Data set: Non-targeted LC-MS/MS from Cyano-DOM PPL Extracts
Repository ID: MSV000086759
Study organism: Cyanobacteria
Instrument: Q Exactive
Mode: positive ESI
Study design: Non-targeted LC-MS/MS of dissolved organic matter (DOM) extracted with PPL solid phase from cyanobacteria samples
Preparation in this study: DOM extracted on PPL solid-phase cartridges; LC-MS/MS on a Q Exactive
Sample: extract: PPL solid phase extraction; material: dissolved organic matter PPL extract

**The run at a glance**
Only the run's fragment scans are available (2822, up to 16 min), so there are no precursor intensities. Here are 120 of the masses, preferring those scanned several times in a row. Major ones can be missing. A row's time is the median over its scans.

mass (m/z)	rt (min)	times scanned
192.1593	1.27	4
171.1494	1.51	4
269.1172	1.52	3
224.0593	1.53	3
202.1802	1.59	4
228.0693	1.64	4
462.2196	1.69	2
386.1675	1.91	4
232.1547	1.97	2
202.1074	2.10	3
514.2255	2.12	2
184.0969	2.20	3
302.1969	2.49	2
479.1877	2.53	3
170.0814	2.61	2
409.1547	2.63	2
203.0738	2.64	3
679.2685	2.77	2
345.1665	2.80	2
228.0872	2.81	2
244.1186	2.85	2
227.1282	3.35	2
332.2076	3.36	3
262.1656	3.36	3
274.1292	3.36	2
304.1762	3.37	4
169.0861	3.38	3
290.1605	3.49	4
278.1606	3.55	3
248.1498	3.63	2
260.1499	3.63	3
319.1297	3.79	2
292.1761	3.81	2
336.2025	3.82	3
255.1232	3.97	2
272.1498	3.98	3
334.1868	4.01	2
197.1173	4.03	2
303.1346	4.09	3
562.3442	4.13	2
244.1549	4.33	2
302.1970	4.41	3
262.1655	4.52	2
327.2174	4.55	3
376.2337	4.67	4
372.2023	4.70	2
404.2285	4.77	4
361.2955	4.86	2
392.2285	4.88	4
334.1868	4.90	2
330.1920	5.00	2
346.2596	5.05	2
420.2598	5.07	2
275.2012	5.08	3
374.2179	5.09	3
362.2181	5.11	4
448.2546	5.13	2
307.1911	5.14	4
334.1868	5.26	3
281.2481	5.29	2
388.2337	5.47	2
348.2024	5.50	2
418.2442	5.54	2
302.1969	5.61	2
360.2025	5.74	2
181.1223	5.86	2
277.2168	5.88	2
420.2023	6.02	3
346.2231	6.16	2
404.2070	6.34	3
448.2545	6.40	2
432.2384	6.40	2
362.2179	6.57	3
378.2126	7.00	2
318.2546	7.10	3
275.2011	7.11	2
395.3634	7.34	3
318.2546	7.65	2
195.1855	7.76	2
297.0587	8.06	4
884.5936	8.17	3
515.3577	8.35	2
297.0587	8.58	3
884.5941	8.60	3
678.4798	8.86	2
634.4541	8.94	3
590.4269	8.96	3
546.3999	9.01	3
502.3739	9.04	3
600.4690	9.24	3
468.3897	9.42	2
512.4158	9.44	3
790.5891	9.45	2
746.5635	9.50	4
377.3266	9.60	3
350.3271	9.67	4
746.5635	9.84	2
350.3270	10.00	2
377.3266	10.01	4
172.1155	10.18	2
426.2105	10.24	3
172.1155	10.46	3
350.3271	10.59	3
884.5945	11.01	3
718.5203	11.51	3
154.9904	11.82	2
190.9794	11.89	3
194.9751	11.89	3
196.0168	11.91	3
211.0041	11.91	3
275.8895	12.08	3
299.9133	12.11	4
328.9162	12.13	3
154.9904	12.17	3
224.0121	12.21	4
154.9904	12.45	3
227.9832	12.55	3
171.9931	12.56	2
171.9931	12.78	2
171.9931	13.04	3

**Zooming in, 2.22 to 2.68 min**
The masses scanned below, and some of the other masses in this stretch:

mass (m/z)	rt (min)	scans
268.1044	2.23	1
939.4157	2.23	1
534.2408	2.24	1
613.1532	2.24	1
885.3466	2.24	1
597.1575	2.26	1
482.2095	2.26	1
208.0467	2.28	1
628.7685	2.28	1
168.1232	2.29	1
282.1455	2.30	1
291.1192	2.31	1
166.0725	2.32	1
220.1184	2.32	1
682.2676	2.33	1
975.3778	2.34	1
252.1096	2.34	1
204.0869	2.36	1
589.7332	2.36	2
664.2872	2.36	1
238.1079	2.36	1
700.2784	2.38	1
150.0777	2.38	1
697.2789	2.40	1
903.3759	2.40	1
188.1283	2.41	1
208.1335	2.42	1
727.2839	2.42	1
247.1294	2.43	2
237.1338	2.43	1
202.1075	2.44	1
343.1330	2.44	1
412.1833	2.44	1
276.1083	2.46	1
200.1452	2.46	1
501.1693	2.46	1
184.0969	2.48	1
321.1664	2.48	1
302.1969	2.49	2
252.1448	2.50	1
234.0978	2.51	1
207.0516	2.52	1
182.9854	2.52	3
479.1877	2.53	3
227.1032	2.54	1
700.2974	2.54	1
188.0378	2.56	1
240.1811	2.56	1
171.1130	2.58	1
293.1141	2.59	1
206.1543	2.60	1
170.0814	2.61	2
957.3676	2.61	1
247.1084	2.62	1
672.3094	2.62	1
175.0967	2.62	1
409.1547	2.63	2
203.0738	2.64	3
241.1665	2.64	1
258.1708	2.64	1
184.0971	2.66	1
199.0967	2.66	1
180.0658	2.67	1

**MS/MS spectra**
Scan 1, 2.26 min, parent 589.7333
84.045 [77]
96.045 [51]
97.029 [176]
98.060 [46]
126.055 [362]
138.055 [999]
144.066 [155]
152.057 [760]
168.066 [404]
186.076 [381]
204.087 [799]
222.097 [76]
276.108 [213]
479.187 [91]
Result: Fragments with one fitting formula: 144.066 C6H10NO3+, 97.029 C5H5O2+, 84.045 C4H6NO+.

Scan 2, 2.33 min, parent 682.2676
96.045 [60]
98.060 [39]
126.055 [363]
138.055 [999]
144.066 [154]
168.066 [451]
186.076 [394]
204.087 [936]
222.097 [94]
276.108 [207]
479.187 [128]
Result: Neutral losses: C8H13NO5 to 479.187. [M+H-H2O]+ of C27H45N3O18; best candidate, uncertain: CC(=O)NC1C(O)OC(CO)C(OC2OC(CO)C(OC3OC(CO)C(O)C(O)C3NC(C)=O)C(OC(C)C(=O)O)C2NC(C)=O)C1O. Estimated probability 0.50.
Structure candidates for C27H45N3O18 [M+H-H2O]+, most likely first: 50% CC(=O)NC1C(O)OC(CO)C(OC2OC(CO)C(OC3OC(CO)C(O)C(O)C3NC(C)=O)C(OC(C)C(=O)O)C2NC(C)=O)C1O; 50% something else

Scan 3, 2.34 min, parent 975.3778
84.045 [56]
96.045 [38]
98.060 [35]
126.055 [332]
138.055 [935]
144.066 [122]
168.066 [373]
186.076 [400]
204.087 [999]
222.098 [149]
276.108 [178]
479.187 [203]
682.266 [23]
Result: [M+H]+ of C38H62N4O25; a weak lead is CC(=O)NC1C(O)OC(CO)C(OC2OC(CO)C(OC3OC(CO)C(OC4OC(CO)C(O)C(OC(C)C(=O)O)C4NC(C)=O)C(O)C3NC(C)=O)C(OC(C)C(=O)O)C2NC(C)=O)C1O or something close to it. Estimated probability 0.51.
Structure candidates for C38H62N4O25 [M+H]+, most likely first: 25% CC(=O)NC1C(O)OC(CO)C(OC2OC(CO)C(OC3OC(CO)C(OC4OC(CO)C(O)C(OC(C)C(=O)O)C4NC(C)=O)C(O)C3NC(C)=O)C(OC(C)C(=O)O)C2NC(C)=O)C1O; 20% opyranose, CC(=O)NC1C(OC2C(CO)OC(OC3C(CO)OC(OC4C(CO)OC(O)C(NC(C)=O)C4OC(C)C(=O)O)C(NC(C)=O)C3O)C(NC(C)=O)C2OC(C)C(=O)O)OC(CO)C(O)C1O; 9% CC(=O)NC1C(O)OC(CO)C(OC2OC(CO)C(OC3OC(CO)C(OC4OC(CO)C(O)C(OC(=O)C(C)O)C4NC(C)=O)C(O)C3NC(C)=O)C(OC(=O)C(C)O)C2NC(C)=O)C1O; 46% something else

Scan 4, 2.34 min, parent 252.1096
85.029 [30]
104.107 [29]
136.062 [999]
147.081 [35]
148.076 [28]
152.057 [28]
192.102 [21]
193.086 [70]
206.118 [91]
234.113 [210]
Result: Best ion formula, uncertain: C9H18NO7+. A better scan would help confirm this.

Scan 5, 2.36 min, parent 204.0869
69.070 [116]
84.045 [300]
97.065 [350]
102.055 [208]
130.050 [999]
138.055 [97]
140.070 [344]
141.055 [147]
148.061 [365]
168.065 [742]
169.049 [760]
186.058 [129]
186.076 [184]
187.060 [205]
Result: Neutral losses: NH3 to 187.060, H2O + NH3 to 169.049, 2 H2O to 168.065, CH2O2 + H2O to 140.070. Likely formula C8H13NO5 ([M+H]+, ion C8H14NO5+). Estimated probability 0.84.

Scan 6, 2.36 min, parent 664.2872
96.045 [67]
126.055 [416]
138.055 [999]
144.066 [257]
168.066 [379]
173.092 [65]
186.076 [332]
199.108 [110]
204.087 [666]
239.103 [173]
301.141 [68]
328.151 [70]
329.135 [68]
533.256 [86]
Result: Fragments with one fitting formula: 173.092 C7H13N2O3+, 144.066 C6H10NO3+, 96.045 C5H6NO+.

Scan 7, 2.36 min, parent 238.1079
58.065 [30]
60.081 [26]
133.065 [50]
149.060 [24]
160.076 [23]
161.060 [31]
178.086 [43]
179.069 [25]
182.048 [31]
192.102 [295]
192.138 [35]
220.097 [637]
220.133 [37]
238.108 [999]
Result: Likely formula C12H15NO4 ([M+H]+, ion C12H16NO4+). Estimated probability 0.83.

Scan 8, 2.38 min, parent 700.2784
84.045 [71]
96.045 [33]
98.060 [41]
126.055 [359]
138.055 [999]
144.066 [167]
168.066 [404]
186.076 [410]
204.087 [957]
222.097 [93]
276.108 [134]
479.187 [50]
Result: Appears at about the same time as scan 2, and together they fit one molecule, C27H45N3O18, as [M+H-H2O]+ there and [M+H]+ here. So this ion is probably C27H46N3O18+.
Structure candidates for C27H45N3O18 [M+H]+, most likely first: 47% CC(=O)NC1C(O)OC(CO)C(OC2OC(CO)C(OC3OC(CO)C(O)C(O)C3NC(C)=O)C(OC(C)C(=O)O)C2NC(C)=O)C1O; 53% something else

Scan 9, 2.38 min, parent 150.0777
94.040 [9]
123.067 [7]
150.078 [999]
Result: Neutral losses: HCN to 123.067. [M+H]+ of C6H7N5; best candidate, uncertain: CNc1ncnc2nc[nH]c12. Estimated probability 0.57.
Structure candidates for C6H7N5 [M+H]+, most likely first: 57% CNc1ncnc2nc[nH]c12; 8% 3-methyladenine, Cn1cnc(N)c2ncnc1-2; 35% something else

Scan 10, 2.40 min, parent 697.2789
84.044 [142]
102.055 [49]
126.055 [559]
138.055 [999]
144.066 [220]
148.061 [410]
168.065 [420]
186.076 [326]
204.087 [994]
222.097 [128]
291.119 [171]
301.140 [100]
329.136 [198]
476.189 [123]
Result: Likely formula C27H44N4O17 ([M+H]+, ion C27H45N4O17+). Estimated probability 0.92.
Structure candidates for C27H44N4O17 [M+H]+, most likely first: 36% (NAG)(NAM)-Ae, CC(=O)NC1C(OC2C(CO)OC(O)C(NC(C)=O)C2OC(C)C(=O)NC(C)C(=O)NC(CCC(=O)O)C(=O)O)OC(CO)C(O)C1O; 64% something else

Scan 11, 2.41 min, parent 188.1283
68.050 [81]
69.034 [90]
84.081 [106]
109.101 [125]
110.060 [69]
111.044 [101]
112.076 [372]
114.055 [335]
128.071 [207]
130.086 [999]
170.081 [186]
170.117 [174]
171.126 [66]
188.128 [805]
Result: Likely formula C9H17NO3 ([M+H]+, ion C9H18NO3+). Estimated probability 0.77.
Structure candidates for C9H17NO3 [M+H]+, most likely first: 34% CC(=O)CC(C)NCCCC(=O)O; 11% CC(=O)CC(C)NC(C)(C)C(=O)O; 55% something else

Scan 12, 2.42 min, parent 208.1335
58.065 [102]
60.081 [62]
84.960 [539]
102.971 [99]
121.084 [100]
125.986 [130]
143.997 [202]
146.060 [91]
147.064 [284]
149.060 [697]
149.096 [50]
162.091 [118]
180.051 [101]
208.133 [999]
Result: Neutral losses: C2H6O to 162.091, C3H9N to 149.060. Composition C12H18NO2+; not identified further. A better scan would help confirm this.

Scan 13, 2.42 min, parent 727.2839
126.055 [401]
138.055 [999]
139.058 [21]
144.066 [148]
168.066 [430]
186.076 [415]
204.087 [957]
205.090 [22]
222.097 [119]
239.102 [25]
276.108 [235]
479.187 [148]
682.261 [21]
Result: Level 4: C26H51N2O19S+.

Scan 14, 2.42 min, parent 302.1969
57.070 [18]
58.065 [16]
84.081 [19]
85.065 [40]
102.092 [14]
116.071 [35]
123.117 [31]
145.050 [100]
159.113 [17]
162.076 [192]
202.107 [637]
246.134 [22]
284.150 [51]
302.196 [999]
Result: [M+H]+ of C15H27NO5, probably CC1(C)CC(O)CC(C)(C)N1CCOC(=O)CCC(=O)O. Estimated probability 0.73.
Structure candidates for C15H27NO5 [M+H]+, most likely first: 73% CC1(C)CC(O)CC(C)(C)N1CCOC(=O)CCC(=O)O; 27% something else

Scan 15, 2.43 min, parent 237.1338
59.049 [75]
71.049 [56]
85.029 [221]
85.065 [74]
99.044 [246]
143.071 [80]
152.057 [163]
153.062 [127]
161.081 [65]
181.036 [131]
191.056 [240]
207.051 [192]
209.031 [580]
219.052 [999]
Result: Composition C10H21O6+; not identified further. A better scan would help confirm this. Much of the strong signal is not assigned to this ion.

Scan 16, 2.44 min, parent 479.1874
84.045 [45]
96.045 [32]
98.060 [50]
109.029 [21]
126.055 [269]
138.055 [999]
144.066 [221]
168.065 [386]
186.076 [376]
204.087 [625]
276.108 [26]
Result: Composition C19H31N2O12+; not identified further. Estimated probability 1.00.

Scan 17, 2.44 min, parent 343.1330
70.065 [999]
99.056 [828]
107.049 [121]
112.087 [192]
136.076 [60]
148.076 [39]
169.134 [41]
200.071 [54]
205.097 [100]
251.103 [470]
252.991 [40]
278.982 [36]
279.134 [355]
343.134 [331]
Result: Best ion formula, uncertain: C15H23N2O5S+. Estimated probability 0.52.

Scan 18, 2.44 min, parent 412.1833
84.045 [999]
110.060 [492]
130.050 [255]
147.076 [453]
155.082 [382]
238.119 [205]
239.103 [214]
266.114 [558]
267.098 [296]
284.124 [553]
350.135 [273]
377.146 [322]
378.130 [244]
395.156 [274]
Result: Neutral losses: NH3 to 395.156, H2O + NH3 to 377.146. Fragments with one fitting formula: 147.076 C5H11N2O3+, 130.050 C5H8NO3+, 84.045 C4H6NO+. Formula candidates: C17H26N5O7+, score 0.40.

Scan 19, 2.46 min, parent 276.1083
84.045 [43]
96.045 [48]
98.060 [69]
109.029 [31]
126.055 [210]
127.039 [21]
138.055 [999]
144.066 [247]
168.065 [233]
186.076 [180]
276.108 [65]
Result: Composition C11H18NO7+; not identified further. Estimated probability 1.00.

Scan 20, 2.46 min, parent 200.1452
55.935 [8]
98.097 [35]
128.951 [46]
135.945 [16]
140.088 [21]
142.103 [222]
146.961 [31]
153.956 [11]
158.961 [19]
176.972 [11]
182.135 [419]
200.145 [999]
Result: C9H18BNO3, seen as [M+H]+. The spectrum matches Triisopropanolamine borate, CC1CN2CC(C)OB(O1)OC(C)C2 (MSI level 2).

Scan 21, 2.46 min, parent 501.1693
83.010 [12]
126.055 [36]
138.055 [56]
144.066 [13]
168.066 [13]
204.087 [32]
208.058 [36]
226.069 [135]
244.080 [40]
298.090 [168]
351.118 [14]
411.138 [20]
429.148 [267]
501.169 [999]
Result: Neutral losses: C8H13NO5 to 298.090. [M+Na]+ of C19H30N2O12, probably (NAG)(anNAM)-None, CC(=O)NC1C(OC2C3COC(O3)C(NC(C)=O)C2OC(C)C(=O)O)OC(CO)C(O)C1O. Estimated probability 0.76.
Structure candidates for C19H30N2O12 [M+Na]+, most likely first: 76% (NAG)(anNAM)-None, CC(=O)NC1C(OC2C3COC(O3)C(NC(C)=O)C2OC(C)C(=O)O)OC(CO)C(O)C1O; 24% something else

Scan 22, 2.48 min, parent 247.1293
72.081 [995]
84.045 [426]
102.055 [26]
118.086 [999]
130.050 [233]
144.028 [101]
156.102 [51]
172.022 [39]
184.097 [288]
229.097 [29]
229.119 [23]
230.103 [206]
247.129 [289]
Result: Neutral losses: NH3 to 230.103, C5H7NO3 to 118.086. [M+H]+ of C10H18N2O5, probably gamma-glutamylvaline, CC(C)C(NC(=O)CCC(N)C(=O)O)C(=O)O. Estimated probability 0.70.
Structure candidates for C10H18N2O5 [M+H]+, most likely first: 70% gamma-glutamylvaline, CC(C)C(NC(=O)CCC(N)C(=O)O)C(=O)O; 4% 2-amino-5-[[(1S)-1-carboxybutyl]amino]-5-oxopentanoic acid, CCCC(NC(=O)CCC(N)C(=O)O)C(=O)O; 26% something else

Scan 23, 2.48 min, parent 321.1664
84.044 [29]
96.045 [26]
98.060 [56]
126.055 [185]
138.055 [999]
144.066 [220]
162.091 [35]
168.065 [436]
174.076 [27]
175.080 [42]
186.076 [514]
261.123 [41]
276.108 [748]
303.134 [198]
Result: Composition C13H25N2O7+; not identified further. Estimated probability 1.00.

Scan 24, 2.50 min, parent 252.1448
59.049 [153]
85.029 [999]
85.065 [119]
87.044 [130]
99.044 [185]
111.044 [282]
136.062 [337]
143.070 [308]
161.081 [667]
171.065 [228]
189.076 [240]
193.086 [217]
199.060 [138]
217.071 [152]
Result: Likely formula C10H18O6 ([M+NH4]+, ion C10H22NO6+). Estimated probability 0.91.

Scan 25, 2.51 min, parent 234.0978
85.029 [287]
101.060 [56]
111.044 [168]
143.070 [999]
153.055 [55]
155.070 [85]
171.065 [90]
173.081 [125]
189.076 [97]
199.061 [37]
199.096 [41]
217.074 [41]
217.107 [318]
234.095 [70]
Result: Composition C9H16NO6+; not identified further. Estimated probability 0.98.

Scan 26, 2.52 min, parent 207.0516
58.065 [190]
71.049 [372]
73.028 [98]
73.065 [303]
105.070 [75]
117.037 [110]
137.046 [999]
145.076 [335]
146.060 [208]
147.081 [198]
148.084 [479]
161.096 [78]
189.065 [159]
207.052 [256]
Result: Likely formula C8H6N4O3 ([M+H]+, ion C8H7N4O3+).

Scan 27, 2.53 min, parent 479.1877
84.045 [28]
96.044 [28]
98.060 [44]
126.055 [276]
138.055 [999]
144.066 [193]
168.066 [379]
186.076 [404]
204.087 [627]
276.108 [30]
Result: Elutes with scan 21, and the two masses fit one molecule, C19H30N2O12, as [M+Na]+ there and [M+H]+ here. From this scan alone: [M+H-H2O]+ of C19H32N2O13; probably (NAG)(NAM)-None, CC(=O)NC1C(OC2C(CO)OC(O)C(NC(C)=O)C2OC(C)C(=O)O)OC(CO)C(O)C1O or a near isomer. Estimated probability 0.82.
Structure candidates, most likely first: 48% (NAG)(NAM)-None, CC(=O)NC1C(OC2C(CO)OC(O)C(NC(C)=O)C2OC(C)C(=O)O)OC(CO)C(O)C1O as [M+H-H2O]+; 7% (NAG)(anNAM)-None, CC(=O)NC1C(OC2C3COC(O3)C(NC(C)=O)C2OC(C)C(=O)O)OC(CO)C(O)C1O as [M+H]+; 7% beta-MurNAc-(1->4)-GlcpNAc, CC(=O)NC1C(O)OC(CO)C(OC2OC(CO)C(O)C(OC(C)C(=O)O)C2NC(C)=O)C1O as [M+H-H2O]+; 3% CC(=O)NC1C(OC(=O)C(C)OC2C(O)C(CO)OC(O)C2NC(C)=O)OC(CO)C(O)C1O as [M+H-H2O]+; 35% something else

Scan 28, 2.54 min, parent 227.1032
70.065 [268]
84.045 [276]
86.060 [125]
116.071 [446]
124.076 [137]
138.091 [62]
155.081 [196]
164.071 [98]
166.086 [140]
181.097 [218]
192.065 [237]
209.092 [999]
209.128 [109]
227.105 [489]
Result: Likely formula C10H14N2O4 ([M+H]+, ion C10H15N2O4+). Estimated probability 0.84.
Structure candidates for C10H14N2O4 [M+H]+, most likely first: 18% PyroGlu-Pro, O=C1CCC(C(=O)N2CCCC2C(=O)O)N1; 6% Cyclo(Pro-Glu), O=C(O)CCC1NC(=O)C2CCCN2C1=O; 76% something else

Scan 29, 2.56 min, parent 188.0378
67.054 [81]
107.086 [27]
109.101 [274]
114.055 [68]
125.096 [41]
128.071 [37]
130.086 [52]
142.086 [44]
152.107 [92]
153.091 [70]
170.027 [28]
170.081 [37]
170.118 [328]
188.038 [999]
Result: Fragments with one fitting formula: 114.055 C5H8NO2+, 67.054 C5H7+.

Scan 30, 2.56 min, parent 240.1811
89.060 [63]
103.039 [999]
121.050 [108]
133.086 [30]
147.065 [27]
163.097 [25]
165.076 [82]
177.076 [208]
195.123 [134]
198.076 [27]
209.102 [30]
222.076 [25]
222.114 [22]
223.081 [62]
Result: Neutral losses: C2H7N to 195.123. Likely formula C10H22O5 ([M+NH4]+, ion C10H26NO5+). Estimated probability 0.78.

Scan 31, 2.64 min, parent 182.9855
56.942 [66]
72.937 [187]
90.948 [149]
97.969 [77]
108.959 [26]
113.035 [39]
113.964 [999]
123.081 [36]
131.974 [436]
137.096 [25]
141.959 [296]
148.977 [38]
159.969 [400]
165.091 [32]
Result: Reads as inorganic or metal-containing ion. Estimated probability 0.80.

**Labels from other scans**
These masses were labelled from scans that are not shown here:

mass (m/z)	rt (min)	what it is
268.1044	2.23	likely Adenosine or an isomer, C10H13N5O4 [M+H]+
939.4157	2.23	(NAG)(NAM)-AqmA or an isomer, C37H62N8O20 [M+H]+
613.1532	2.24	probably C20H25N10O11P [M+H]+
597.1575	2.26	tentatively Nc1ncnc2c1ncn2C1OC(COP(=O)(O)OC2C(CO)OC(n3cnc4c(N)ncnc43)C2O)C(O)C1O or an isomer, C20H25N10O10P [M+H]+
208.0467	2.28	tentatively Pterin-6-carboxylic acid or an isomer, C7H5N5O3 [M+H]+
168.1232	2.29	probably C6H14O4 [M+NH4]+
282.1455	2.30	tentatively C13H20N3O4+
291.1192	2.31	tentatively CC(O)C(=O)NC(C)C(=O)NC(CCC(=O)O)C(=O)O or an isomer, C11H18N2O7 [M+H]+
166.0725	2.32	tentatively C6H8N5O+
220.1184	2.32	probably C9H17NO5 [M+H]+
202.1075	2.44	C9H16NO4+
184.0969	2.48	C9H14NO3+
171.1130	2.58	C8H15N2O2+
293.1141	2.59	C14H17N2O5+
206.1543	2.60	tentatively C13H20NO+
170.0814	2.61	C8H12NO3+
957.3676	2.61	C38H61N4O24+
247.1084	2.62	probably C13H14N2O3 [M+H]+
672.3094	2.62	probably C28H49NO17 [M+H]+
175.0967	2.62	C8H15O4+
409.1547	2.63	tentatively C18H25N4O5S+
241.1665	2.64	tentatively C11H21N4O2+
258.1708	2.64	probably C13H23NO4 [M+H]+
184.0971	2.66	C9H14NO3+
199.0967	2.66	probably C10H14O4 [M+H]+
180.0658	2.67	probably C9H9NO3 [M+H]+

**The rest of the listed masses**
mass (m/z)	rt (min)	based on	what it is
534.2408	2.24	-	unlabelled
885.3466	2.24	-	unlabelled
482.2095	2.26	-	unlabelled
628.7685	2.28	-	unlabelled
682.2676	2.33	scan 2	tentatively CC(=O)NC1C(O)OC(CO)C(OC2OC(CO)C(OC3OC(CO)C(O)C(O)C3NC(C)=O)C(OC(C)C(=O)O)C2NC(C)=O)C1O, C27H45N3O18 [M+H-H2O]+
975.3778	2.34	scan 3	tentatively CC(=O)NC1C(O)OC(CO)C(OC2OC(CO)C(OC3OC(CO)C(OC4OC(CO)C(O)C(OC(C)C(=O)O)C4NC(C)=O)C(O)C3NC(C)=O)C(OC(C)C(=O)O)C2NC(C)=O)C1O or an isomer, C38H62N4O25 [M+H]+
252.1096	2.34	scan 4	tentatively C9H18NO7+
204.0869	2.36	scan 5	probably C8H13NO5 [M+H]+
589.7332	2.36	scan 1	unlabelled
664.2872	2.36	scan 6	unlabelled
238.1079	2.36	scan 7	probably C12H15NO4 [M+H]+
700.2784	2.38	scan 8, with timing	probably [M+H]+ of the molecule that gives 682.2676 (C27H45N3O18)
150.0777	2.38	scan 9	tentatively CNc1ncnc2nc[nH]c12, C6H7N5 [M+H]+
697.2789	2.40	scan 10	probably C27H44N4O17 [M+H]+
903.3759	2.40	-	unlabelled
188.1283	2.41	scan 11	probably C9H17NO3 [M+H]+
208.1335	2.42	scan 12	probably C12H18NO2+
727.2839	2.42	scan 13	C26H51N2O19S+
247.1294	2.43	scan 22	likely gamma-glutamylvaline, C10H18N2O5 [M+H]+
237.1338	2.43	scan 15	probably C10H21O6+ (the spectrum may be mixed)
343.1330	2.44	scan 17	tentatively C15H23N2O5S+
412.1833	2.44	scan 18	unlabelled
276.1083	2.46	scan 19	C11H18NO7+
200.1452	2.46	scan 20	putatively Triisopropanolamine borate, C9H18BNO3 [M+H]+, usually a lab contaminant
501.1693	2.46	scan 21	likely (NAG)(anNAM)-None, C19H30N2O12 [M+Na]+
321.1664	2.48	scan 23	C13H25N2O7+
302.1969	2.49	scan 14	likely CC1(C)CC(O)CC(C)(C)N1CCOC(=O)CCC(=O)O, C15H27NO5 [M+H]+, usually a lab contaminant
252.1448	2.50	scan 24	probably C10H18O6 [M+NH4]+
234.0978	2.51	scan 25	C9H16NO6+
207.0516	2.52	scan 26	probably C8H6N4O3 [M+H]+
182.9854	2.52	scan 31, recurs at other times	probably an inorganic or metal-containing ion (perhaps background, or a peak's tail)
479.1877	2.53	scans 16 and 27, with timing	likely (NAG)(NAM)-None or an isomer, C19H32N2O13 [M+H-H2O]+, though it may just be [M+H]+ of the molecule that gives 501.1693 (likely (NAG)(anNAM)-None)
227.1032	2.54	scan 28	probably C10H14N2O4 [M+H]+
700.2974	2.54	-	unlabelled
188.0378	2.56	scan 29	unlabelled
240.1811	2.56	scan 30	probably C10H22O5 [M+NH4]+
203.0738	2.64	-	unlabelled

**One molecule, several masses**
- At 2.33 min, 2 masses probably come from one molecule, tentatively CC(=O)NC1C(O)OC(CO)C(OC2OC(CO)C(OC3OC(CO)C(O)C(O)C3NC(C)=O)C(OC(C)C(=O)O)C2NC(C)=O)C1O (C27H45N3O18): 682.2676 [M+H-H2O]+ and 700.2784 [M+H]+.